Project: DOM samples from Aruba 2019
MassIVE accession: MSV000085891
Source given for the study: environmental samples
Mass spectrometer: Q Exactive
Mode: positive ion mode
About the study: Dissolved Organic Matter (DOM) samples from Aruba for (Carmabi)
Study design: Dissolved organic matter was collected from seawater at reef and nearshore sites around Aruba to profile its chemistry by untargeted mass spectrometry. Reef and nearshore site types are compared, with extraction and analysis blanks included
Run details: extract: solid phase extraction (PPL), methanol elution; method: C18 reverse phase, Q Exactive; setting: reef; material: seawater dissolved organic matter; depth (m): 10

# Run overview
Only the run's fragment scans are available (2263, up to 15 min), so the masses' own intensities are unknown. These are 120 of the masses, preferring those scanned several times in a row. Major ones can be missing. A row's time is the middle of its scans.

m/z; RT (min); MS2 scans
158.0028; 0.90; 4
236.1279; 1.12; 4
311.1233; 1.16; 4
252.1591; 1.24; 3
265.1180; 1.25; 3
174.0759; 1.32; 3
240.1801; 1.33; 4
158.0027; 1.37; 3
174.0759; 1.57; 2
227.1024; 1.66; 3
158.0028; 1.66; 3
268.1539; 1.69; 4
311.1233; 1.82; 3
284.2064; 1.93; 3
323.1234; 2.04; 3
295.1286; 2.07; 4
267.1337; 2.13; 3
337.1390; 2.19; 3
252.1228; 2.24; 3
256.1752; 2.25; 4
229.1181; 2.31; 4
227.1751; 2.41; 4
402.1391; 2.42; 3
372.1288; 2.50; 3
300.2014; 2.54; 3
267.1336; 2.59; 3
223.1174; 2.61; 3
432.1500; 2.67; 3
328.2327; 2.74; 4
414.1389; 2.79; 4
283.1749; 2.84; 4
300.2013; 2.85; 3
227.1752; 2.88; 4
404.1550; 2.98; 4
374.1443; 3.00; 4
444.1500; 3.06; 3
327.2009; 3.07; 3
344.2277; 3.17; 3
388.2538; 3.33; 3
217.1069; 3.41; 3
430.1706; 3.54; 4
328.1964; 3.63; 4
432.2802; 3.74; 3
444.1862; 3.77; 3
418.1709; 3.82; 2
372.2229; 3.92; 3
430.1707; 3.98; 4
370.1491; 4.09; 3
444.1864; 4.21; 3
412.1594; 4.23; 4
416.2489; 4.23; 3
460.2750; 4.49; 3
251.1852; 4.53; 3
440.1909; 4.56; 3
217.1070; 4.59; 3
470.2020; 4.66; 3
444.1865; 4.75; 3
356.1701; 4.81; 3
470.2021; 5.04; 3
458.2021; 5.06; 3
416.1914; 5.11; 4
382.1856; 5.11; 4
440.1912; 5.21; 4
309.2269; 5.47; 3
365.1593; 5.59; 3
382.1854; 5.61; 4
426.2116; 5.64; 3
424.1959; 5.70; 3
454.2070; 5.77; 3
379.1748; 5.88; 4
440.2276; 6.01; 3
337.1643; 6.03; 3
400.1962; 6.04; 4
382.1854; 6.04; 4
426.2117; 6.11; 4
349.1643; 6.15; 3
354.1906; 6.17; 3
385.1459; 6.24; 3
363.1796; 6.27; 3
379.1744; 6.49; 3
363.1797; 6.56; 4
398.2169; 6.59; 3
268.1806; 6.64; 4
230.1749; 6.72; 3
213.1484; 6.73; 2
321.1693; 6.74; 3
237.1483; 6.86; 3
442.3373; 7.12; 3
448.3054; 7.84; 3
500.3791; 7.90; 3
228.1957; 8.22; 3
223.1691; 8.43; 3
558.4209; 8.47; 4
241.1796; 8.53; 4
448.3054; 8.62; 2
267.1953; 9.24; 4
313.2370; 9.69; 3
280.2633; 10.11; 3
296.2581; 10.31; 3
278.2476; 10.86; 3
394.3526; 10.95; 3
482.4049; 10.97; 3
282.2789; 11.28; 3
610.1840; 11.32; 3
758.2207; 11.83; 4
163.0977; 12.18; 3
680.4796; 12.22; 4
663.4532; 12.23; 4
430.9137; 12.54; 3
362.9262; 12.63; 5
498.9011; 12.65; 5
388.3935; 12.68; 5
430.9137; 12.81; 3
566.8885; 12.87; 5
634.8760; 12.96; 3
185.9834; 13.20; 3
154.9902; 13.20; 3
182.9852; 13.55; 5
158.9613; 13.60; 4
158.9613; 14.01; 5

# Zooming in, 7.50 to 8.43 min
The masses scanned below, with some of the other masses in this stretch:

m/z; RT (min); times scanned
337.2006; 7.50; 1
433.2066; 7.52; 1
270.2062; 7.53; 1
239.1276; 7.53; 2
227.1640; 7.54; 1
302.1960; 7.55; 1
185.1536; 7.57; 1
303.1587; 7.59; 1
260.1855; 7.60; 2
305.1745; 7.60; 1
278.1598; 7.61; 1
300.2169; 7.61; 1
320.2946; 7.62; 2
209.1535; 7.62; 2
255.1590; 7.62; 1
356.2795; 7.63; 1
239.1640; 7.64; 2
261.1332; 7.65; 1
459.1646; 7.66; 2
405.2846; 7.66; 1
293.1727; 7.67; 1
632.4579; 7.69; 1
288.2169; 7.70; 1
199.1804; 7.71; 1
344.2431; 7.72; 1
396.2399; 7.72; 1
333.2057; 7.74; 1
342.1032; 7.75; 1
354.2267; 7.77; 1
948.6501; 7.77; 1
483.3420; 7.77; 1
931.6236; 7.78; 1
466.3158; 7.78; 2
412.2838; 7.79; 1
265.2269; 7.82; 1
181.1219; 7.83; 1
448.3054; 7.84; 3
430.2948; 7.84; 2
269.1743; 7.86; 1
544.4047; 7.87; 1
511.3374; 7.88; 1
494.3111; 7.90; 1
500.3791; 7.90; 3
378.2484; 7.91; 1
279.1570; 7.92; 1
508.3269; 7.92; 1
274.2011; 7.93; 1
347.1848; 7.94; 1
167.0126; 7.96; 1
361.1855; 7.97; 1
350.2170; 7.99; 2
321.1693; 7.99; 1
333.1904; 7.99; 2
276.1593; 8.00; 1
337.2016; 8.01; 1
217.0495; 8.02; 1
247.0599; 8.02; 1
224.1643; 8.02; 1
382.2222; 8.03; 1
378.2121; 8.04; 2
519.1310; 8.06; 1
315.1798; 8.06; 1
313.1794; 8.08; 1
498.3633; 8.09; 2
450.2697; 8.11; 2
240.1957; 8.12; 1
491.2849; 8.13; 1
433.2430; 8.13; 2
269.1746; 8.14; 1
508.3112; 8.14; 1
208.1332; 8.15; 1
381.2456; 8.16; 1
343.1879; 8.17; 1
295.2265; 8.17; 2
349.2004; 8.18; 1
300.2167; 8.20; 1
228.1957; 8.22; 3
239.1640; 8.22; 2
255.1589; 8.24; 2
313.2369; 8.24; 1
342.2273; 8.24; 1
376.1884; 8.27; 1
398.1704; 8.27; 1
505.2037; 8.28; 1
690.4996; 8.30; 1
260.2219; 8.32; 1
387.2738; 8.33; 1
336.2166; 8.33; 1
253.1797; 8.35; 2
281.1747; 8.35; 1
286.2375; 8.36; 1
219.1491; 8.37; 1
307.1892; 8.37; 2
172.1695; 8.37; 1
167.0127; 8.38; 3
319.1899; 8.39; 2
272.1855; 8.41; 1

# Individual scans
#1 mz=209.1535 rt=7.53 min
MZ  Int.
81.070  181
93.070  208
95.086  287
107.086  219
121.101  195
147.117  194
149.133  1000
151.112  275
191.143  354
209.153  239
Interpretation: Fragments: 191.143 C13H19O+, 151.112 C10H15O+, 149.133 C11H17+, 95.086 C7H11+. The ion is C13H21O2+.

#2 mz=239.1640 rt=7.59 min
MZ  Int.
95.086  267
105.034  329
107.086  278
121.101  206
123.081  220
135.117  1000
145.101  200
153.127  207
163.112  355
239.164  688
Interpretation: Peaks explained: 163.112 C11H15O+, 135.117 C10H15+, 123.081 C8H11O+, 107.086 C8H11+, 105.034 C7H5O+, 95.086 C7H11+. C14H23O3+; most likely C14H22O3 as [M+H]+. No structure assigned.

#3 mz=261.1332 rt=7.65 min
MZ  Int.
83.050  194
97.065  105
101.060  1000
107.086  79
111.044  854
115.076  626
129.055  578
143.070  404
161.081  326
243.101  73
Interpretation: Assigned ions: 161.081 C7H13O4+, 143.070 C7H11O3+, 129.055 C6H9O3+, 115.076 C6H11O2+, 111.044 C6H7O2+, 101.060 C5H9O2+. C12H21O6+; most likely C12H20O6 as [M+H]+. No structure assigned.

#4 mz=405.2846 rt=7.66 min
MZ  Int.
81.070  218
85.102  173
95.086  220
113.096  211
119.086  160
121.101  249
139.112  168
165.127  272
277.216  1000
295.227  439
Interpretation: Assigned product ions: 295.227 C18H31O3+, 277.216 C18H29O2+, 165.127 C11H17O+. A weak lead: MG 18:1;O3, C21H40O7, [M+H]+.

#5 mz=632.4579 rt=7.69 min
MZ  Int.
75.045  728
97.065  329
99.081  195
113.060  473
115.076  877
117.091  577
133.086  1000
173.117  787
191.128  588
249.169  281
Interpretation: Assigned ions: 191.128 C9H19O4+, 173.117 C9H17O3+, 133.086 C6H13O3+, 117.091 C6H13O2+, 115.076 C6H11O2+, 75.045 C3H7O2+. Tentatively CC(O)COC(C)COC(C)COC(COCC(C)OCC(C)OC(C)CO)COCC(C)OCC(C)OC(C)CO or a related isomer (C30H62O12, [M+NH4]+).

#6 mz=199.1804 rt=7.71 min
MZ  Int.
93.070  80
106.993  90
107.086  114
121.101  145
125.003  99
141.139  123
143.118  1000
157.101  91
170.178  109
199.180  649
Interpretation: Fragments: 143.118 C7H15N2O+, 121.101 C9H13+. C11H23N2O+; most likely C11H22N2O as [M+H]+. No structure assigned.

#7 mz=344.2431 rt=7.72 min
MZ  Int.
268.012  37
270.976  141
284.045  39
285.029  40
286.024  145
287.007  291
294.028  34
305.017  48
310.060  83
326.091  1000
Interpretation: The ion is C18H34NO5+. A better scan would help confirm this. Much of the strong signal is not assigned to this ion.

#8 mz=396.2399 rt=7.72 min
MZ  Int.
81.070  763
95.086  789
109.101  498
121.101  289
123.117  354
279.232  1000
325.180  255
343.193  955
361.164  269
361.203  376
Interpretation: C18H38NO6S+; most likely C18H34O6S as [M+NH4]+. No structure assigned.
Candidates for C18H34O6S [M+NH4]+, with the chance of each: O=C(O)CCCCCCCC1OC1CCCCCCCCS(=O)(=O)O (in silico) 6%; 9-(3-heptyloxiran-2-yl)-9-sulfononanoic acid, CCCCCCCC1OC1C(CCCCCCCC(=O)O)S(=O)(=O)O 5%; 8-(3-octyloxiran-2-yl)-8-sulfooctanoic acid, CCCCCCCCC1OC1C(CCCCCCC(=O)O)S(=O)(=O)O 3%; other 86%

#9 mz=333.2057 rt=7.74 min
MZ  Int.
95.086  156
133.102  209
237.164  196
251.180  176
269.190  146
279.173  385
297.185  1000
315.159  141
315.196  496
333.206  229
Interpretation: Peaks explained: 315.196 C20H27O3+, 297.185 C20H25O2+, 237.164 C18H21+, 133.102 C10H13+. C20H29O4+; most likely C20H28O4 as [M+H]+. No structure assigned.

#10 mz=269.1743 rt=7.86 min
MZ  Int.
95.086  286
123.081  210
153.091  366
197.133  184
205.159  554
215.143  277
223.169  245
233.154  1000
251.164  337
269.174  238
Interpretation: Peaks explained: 251.164 C15H23O3+, 233.154 C15H21O2+, 153.091 C9H13O2+. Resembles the [M+H-H2O]+ spectrum of FA 18:2;O3 (m/z 311.2217); the precursor differs by -C3H6. That gives C15H25O4+. The formula is firmer than the structure.

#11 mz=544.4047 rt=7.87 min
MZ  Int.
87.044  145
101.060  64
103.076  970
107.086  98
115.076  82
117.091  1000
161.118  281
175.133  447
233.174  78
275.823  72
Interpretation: Peaks explained: 175.133 C9H19O3+, 161.118 C8H17O3+, 117.091 C6H13O2+, 107.086 C8H11+, 103.076 C5H11O2+, 87.044 C4H7O2+. C26H58NO10+; most likely C26H54O10 as [M+NH4]+. No structure assigned.
Candidates for C26H54O10 [M+NH4]+, with the chance of each: CC(O)COC(C)COC(C)COC(C)COC(C)COC(C)COC(C)COC(C)COCCO (in silico) 15%; CCOCC(O)COC(C)COC(C)COC(C)COC(C)COC(C)COC(C)COC(C)CO 5%; CC(CO)OCC(C)OCC(C)OCC(C)OCC(C)OCC(C)OCC(C)OCC(C)OCCO (in silico) 5%; other 75%

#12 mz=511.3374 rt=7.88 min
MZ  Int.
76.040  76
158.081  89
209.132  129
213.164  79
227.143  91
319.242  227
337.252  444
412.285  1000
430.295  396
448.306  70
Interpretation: Assigned product ions: 430.295 C26H40NO4+, 412.285 C26H38NO3+, 337.252 C24H33O+. C27H47N2O7+; most likely C27H43NO7 as [M+NH4]+. No structure assigned. Class: Steroids and steroid derivatives.

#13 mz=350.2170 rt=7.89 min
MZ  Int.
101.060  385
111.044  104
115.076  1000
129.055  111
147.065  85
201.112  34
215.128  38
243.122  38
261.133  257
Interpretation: Fragments: 261.133 C12H21O6+, 129.055 C6H9O3+, 115.076 C6H11O2+, 101.060 C5H9O2+. C16H32NO7+; most likely C16H28O7 as [M+NH4]+. No structure assigned.

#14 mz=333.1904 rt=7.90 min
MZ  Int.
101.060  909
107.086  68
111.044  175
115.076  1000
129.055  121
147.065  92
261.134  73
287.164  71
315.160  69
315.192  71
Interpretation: Comes out with scan 13, and the two masses fit one molecule, C16H28O7, as [M+NH4]+ there and [M+H]+ here. That would make the ion C16H29O7+.

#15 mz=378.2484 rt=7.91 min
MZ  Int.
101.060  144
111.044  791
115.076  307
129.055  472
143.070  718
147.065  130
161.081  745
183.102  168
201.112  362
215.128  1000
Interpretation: Fragments: 215.128 C11H19O4+, 161.081 C7H13O4+, 111.044 C6H7O2+. C18H36NO7+; most likely C18H32O7 as [M+NH4]+. No structure assigned.

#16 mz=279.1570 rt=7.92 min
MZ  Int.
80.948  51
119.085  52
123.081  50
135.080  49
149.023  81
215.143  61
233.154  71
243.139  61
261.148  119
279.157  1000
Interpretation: C14H24NaO4+; most likely C14H24O4 as [M+Na]+. No structure assigned. This ion alone may not settle the call.

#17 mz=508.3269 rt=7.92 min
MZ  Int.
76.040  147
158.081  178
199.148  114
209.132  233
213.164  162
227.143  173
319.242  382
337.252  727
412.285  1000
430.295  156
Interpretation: C28H46NO7+; most likely C28H45NO7 as [M+H]+. No structure assigned. Class: Steroids and steroid derivatives.

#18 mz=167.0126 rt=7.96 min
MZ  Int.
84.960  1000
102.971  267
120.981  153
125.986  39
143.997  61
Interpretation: Reads as inorganic or metal-containing ion.

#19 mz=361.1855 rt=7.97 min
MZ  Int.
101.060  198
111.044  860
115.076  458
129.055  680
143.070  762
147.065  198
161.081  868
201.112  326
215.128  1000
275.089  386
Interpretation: Fragment formulas: 215.128 C11H19O4+, 161.081 C7H13O4+, 143.070 C7H11O3+, 129.055 C6H9O3+, 115.076 C6H11O2+, 111.044 C6H7O2+. C17H29O8+; most likely C17H28O8 as [M+H]+. No structure assigned.

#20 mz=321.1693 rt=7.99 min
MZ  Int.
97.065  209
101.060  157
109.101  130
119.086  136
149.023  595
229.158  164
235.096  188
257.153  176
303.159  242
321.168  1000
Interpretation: C18H25O5+; most likely C18H24O5 as [M+H]+. No structure assigned. A better scan would help confirm this.

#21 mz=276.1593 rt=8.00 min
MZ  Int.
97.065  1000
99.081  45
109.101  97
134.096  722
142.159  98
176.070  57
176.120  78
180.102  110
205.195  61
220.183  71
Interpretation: Peaks explained: 180.102 C10H14NO2+, 134.096 C9H12N+, 109.101 C8H13+, 97.065 C6H9O+. C16H22NO3+; most likely C16H21NO3 as [M+H]+. No structure assigned.

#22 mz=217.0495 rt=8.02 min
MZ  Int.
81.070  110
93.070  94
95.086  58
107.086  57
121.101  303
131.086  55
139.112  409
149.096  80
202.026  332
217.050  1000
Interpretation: Best ion formula, uncertain: C12H9O4+. The call may need more than this one scan.

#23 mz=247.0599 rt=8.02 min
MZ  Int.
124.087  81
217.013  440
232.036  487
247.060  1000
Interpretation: [M+H]+ of C13H10O5, probably Isopimpinellin, COc1c2ccoc2c(OC)c2oc(=O)ccc12.
Candidates for C13H10O5 [M+H]+, with the chance of each: Isopimpinellin, COc1c2ccoc2c(OC)c2oc(=O)ccc12 75%; 3,4-dimethoxyfuro[3,2-g]chromen-7-one, COc1coc2cc3oc(=O)ccc3c(OC)c12 3%; 4,9-dimethoxyfuro[3,2-g]chromen-5-one, COc1c2occc2c(OC)c2c(=O)ccoc12 3%; other 19%

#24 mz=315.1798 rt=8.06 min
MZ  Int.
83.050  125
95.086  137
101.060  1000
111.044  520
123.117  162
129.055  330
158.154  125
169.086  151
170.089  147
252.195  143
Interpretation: Low-mass fragments fit 169.086 C9H13O3+, 129.055 C6H9O3+, 123.117 C9H15+, 111.044 C6H7O2+, 101.060 C5H9O2+.

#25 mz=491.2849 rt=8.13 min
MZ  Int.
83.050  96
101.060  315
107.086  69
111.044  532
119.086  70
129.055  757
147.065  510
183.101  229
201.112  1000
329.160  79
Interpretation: Fragment formulas: 201.112 C10H17O4+, 129.055 C6H9O3+. [M+H]+ of C24H42O10, probably O=C(CCCCC(=O)OCCCCOC(=O)CCCCC(=O)OCCCCO)OCCCCO. Class: Carboxylic acids and derivatives.
Candidates for C24H42O10 [M+H]+, with the chance of each: O=C(CCCCC(=O)OCCCCOC(=O)CCCCC(=O)OCCCCO)OCCCCO 70%; other 30%

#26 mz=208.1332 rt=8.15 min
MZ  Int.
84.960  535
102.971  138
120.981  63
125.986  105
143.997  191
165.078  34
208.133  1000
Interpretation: Best ion formula, uncertain: C12H18NO2+. The call may need more than this one scan.

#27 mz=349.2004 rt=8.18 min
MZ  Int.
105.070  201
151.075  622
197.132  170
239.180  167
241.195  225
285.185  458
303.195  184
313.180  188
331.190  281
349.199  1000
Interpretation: Mass differences fit H2O to 331.190, 2 H2O to 313.180, CH2O2 to 303.195, CH2O2 + H2O to 285.185. Low-mass fragments fit 105.070 C8H9+.

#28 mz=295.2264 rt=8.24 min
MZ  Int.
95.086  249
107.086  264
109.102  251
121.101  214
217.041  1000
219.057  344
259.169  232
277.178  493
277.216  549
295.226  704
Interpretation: The ion is C18H31O3+.

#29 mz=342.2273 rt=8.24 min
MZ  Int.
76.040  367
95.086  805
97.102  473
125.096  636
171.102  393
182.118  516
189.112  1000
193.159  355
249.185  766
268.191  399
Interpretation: Fragment formulas: 249.185 C16H25O2+, 189.112 C9H17O4+, 95.086 C7H11+. A weak lead: FA 16:2;O2 amide of glycine, C18H31NO5, [M+H]+.

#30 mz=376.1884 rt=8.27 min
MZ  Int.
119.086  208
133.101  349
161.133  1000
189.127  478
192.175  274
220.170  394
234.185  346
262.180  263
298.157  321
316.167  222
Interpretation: Mass differences fit C2H4O2 to 316.167. Low-mass fragments fit 161.133 C12H17+, 133.101 C10H13+, 119.086 C9H11+.

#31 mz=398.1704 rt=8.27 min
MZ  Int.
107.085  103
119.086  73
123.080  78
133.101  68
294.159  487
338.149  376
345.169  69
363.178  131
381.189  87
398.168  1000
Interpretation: Mass differences fit C2H4O2 to 338.149. Low-mass fragments fit 133.101 C10H13+, 123.080 C8H11O+, 119.086 C9H11+, 107.085 C8H11+.

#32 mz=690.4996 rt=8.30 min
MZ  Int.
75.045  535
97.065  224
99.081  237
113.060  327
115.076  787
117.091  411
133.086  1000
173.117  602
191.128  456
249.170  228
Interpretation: Fragment formulas: 191.128 C9H19O4+, 173.117 C9H17O3+, 133.086 C6H13O3+, 117.091 C6H13O2+, 115.076 C6H11O2+, 75.045 C3H7O2+. C33H72NO13+; most likely C33H68O13 as [M+NH4]+. No structure assigned.

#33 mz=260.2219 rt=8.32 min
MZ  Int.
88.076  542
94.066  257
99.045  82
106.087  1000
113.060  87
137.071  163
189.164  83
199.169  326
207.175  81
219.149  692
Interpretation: Assigned product ions: 199.169 C12H23O2+, 106.087 C4H12NO2+, 88.076 C4H10NO+. C14H30NO3+; most likely C14H29NO3 as [M+H]+. No structure assigned. Class: Fatty Acyls.
Candidates for C14H29NO3 [M+H]+, with the chance of each: N,N-bis(2-hydroxyethyl)decanamide, CCCCCCCCCC(=O)N(CCO)CCO 43%; other 57%

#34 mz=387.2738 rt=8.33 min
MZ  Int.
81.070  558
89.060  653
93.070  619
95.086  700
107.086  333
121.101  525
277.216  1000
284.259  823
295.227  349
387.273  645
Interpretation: Best ion formula, uncertain: C21H39O6+. A better scan would help confirm this.

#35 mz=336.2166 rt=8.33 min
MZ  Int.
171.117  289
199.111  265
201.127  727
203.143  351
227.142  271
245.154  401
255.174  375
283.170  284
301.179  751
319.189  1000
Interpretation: Fragments: 255.174 C18H23O+, 245.154 C16H21O2+, 201.127 C14H17O+. C19H30NO4+; most likely C19H26O4 as [M+NH4]+. No structure assigned.

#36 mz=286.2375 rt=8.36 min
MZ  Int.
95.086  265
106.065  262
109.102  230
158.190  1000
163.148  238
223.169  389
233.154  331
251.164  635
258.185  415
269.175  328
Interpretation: Assigned product ions: 223.169 C14H23O2+, 158.190 C10H24N+. Best ion formula, uncertain: C16H32NO3+.

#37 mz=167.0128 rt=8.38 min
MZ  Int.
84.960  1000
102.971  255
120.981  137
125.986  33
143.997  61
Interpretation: Reads as inorganic or metal-containing ion.

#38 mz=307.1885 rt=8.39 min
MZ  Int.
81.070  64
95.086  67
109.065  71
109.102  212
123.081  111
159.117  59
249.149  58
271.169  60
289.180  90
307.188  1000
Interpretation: Best ion formula, uncertain: C16H28NaO4+. This ion alone may not settle the call.

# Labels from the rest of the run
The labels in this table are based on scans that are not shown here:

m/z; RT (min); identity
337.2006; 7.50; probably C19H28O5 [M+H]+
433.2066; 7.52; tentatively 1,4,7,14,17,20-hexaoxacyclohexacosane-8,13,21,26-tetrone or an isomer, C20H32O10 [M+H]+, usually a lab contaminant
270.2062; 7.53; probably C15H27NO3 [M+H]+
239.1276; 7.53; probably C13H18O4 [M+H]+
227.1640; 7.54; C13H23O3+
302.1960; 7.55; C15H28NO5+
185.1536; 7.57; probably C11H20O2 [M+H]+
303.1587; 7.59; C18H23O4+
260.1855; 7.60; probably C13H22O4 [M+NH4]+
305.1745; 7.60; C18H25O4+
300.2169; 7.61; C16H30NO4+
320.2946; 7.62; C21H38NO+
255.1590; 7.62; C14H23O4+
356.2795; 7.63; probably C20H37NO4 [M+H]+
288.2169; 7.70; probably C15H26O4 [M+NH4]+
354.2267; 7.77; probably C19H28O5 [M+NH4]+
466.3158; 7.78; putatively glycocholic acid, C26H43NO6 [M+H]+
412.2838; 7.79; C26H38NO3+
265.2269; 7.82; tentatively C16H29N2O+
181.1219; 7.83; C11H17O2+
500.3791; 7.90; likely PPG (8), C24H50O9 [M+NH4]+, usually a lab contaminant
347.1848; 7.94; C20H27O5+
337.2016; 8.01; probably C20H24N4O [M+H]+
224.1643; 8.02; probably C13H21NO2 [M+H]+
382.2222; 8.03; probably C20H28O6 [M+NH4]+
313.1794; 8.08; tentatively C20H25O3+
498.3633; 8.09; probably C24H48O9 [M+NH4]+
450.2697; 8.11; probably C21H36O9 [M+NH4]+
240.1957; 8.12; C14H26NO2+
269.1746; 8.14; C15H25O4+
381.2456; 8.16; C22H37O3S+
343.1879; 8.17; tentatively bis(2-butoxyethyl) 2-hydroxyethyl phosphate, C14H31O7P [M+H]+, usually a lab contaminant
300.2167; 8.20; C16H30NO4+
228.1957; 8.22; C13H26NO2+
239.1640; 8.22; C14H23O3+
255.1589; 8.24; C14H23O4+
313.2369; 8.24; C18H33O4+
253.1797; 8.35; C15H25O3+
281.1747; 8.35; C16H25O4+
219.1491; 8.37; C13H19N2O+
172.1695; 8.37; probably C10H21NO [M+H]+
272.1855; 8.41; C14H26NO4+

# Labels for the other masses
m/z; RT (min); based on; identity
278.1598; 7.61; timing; probably [M+NH4]+ of the molecule that gives 261.1332 (C12H20O6)
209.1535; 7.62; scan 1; C13H21O2+
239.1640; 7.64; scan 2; probably C14H22O3 [M+H]+
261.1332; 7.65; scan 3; probably C12H20O6 [M+H]+
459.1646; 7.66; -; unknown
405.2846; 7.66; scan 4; tentatively MG 18:1;O3, C21H40O7 [M+H]+
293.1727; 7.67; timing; probably [M+Na]+ of the molecule that gives 288.2169 (C15H26O4)
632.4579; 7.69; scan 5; tentatively CC(O)COC(C)COC(C)COC(COCC(C)OCC(C)OC(C)CO)COCC(C)OCC(C)OC(C)CO or an isomer, C30H62O12 [M+NH4]+, usually a lab contaminant
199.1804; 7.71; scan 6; probably C11H22N2O [M+H]+
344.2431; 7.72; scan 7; probably C18H34NO5+ (the spectrum may be mixed)
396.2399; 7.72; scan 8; probably C18H34O6S [M+NH4]+
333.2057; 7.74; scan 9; probably C20H28O4 [M+H]+
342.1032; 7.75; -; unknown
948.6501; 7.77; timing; probably [2M+NH4]+ of the molecule that gives 466.3158 (putatively glycocholic acid)
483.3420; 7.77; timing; probably [M+NH4]+ of the molecule that gives 466.3158 (putatively glycocholic acid)
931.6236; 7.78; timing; probably [2M+H]+ of the molecule that gives 466.3158 (putatively glycocholic acid)
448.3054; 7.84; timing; probably [M+H-H2O]+ of the molecule that gives 466.3158 (putatively glycocholic acid)
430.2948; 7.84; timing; probably [M+H-2H2O]+ of the molecule that gives 466.3158 (putatively glycocholic acid)
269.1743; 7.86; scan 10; C15H25O4+
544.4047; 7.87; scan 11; probably C26H54O10 [M+NH4]+
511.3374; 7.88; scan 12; probably C27H43NO7 [M+NH4]+
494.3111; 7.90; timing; probably [M+H]+ of the molecule that gives 511.3374 (C27H43NO7)
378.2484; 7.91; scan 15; probably C18H32O7 [M+NH4]+
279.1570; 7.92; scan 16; probably C14H24O4 [M+Na]+
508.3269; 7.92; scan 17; probably C28H45NO7 [M+H]+
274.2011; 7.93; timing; probably [M+NH4]+ of the molecule that gives 279.1570 (C14H24O4)
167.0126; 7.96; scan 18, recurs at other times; probably an inorganic or metal-containing ion (perhaps background, or a peak's tail)
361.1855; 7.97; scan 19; probably C17H28O8 [M+H]+
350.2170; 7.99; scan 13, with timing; probably [M+NH4]+ of the molecule that gives 333.1904 (C16H28O7)
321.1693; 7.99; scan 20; probably C18H24O5 [M+H]+
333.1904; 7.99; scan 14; probably C16H28O7 [M+H]+
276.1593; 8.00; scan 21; probably C16H21NO3 [M+H]+
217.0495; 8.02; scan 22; tentatively C12H9O4+
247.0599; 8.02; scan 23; likely Isopimpinellin, C13H10O5 [M+H]+
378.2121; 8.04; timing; probably [M+NH4]+ of the molecule that gives 361.1855 (C17H28O8)
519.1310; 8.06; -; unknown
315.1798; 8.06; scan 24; unknown
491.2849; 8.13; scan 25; likely O=C(CCCCC(=O)OCCCCOC(=O)CCCCC(=O)OCCCCO)OCCCCO, C24H42O10 [M+H]+, usually a lab contaminant
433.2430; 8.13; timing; probably [M+H]+ of the molecule that gives 450.2697 (C21H36O9)
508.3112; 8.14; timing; probably [M+NH4]+ of the molecule that gives 491.2849 (C24H42O10), usually a lab contaminant
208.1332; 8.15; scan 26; tentatively C12H18NO2+
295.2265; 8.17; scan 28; C18H31O3+
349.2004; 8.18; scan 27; unknown
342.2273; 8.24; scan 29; tentatively FA 16:2;O2 amide of glycine, C18H31NO5 [M+H]+
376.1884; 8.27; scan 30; unknown
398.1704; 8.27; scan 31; unknown
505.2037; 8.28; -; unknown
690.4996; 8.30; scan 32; probably C33H68O13 [M+NH4]+
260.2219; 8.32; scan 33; probably C14H29NO3 [M+H]+
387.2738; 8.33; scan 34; tentatively C21H39O6+
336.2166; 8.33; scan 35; probably C19H26O4 [M+NH4]+
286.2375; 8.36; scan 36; tentatively C16H32NO3+
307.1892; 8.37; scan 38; tentatively C16H28NaO4+
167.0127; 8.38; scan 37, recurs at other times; probably an inorganic or metal-containing ion (perhaps background, or a peak's tail)
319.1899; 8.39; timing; probably [M+H]+ of the molecule that gives 336.2166 (C19H26O4)

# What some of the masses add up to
- At 7.65 min, 2 masses probably come from one molecule, C12H20O6: 261.1332 [M+H]+ and 278.1598 [M+NH4]+.
- At 7.70 min, 2 masses probably come from one molecule, C15H26O4: 288.2169 [M+NH4]+ and 293.1727 [M+Na]+.
- At 7.78 min, 6 masses probably come from one molecule, putatively glycocholic acid (C26H43NO6): 466.3158 [M+H]+, 483.3420 [M+NH4]+, 448.3054 [M+H-H2O]+, 430.2948 [M+H-2H2O]+, 931.6236 [2M+H]+ and 948.6501 [2M+NH4]+.
- At 7.88 min, 2 masses probably come from one molecule, C27H43NO7: 511.3374 [M+NH4]+ and 494.3111 [M+H]+.
- At 7.92 min, 2 masses probably come from one molecule, C14H24O4: 279.1570 [M+Na]+ and 274.2011 [M+NH4]+.
- At 7.97 min, 2 masses probably come from one molecule, C17H28O8: 361.1855 [M+H]+ and 378.2121 [M+NH4]+.
- At 7.99 min, 2 masses probably come from one molecule, C16H28O7: 333.1904 [M+H]+ and 350.2170 [M+NH4]+.
- At 8.11 min, 2 masses probably come from one molecule, C21H36O9: 450.2697 [M+NH4]+ and 433.2430 [M+H]+.
- At 8.13 min, 2 masses probably come from one molecule, likely O=C(CCCCC(=O)OCCCCOC(=O)CCCCC(=O)OCCCCO)OCCCCO (C24H42O10), usually a lab contaminant: 491.2849 [M+H]+ and 508.3112 [M+NH4]+.
- At 8.33 min, 2 masses probably come from one molecule, C19H26O4: 336.2166 [M+NH4]+ and 319.1899 [M+H]+.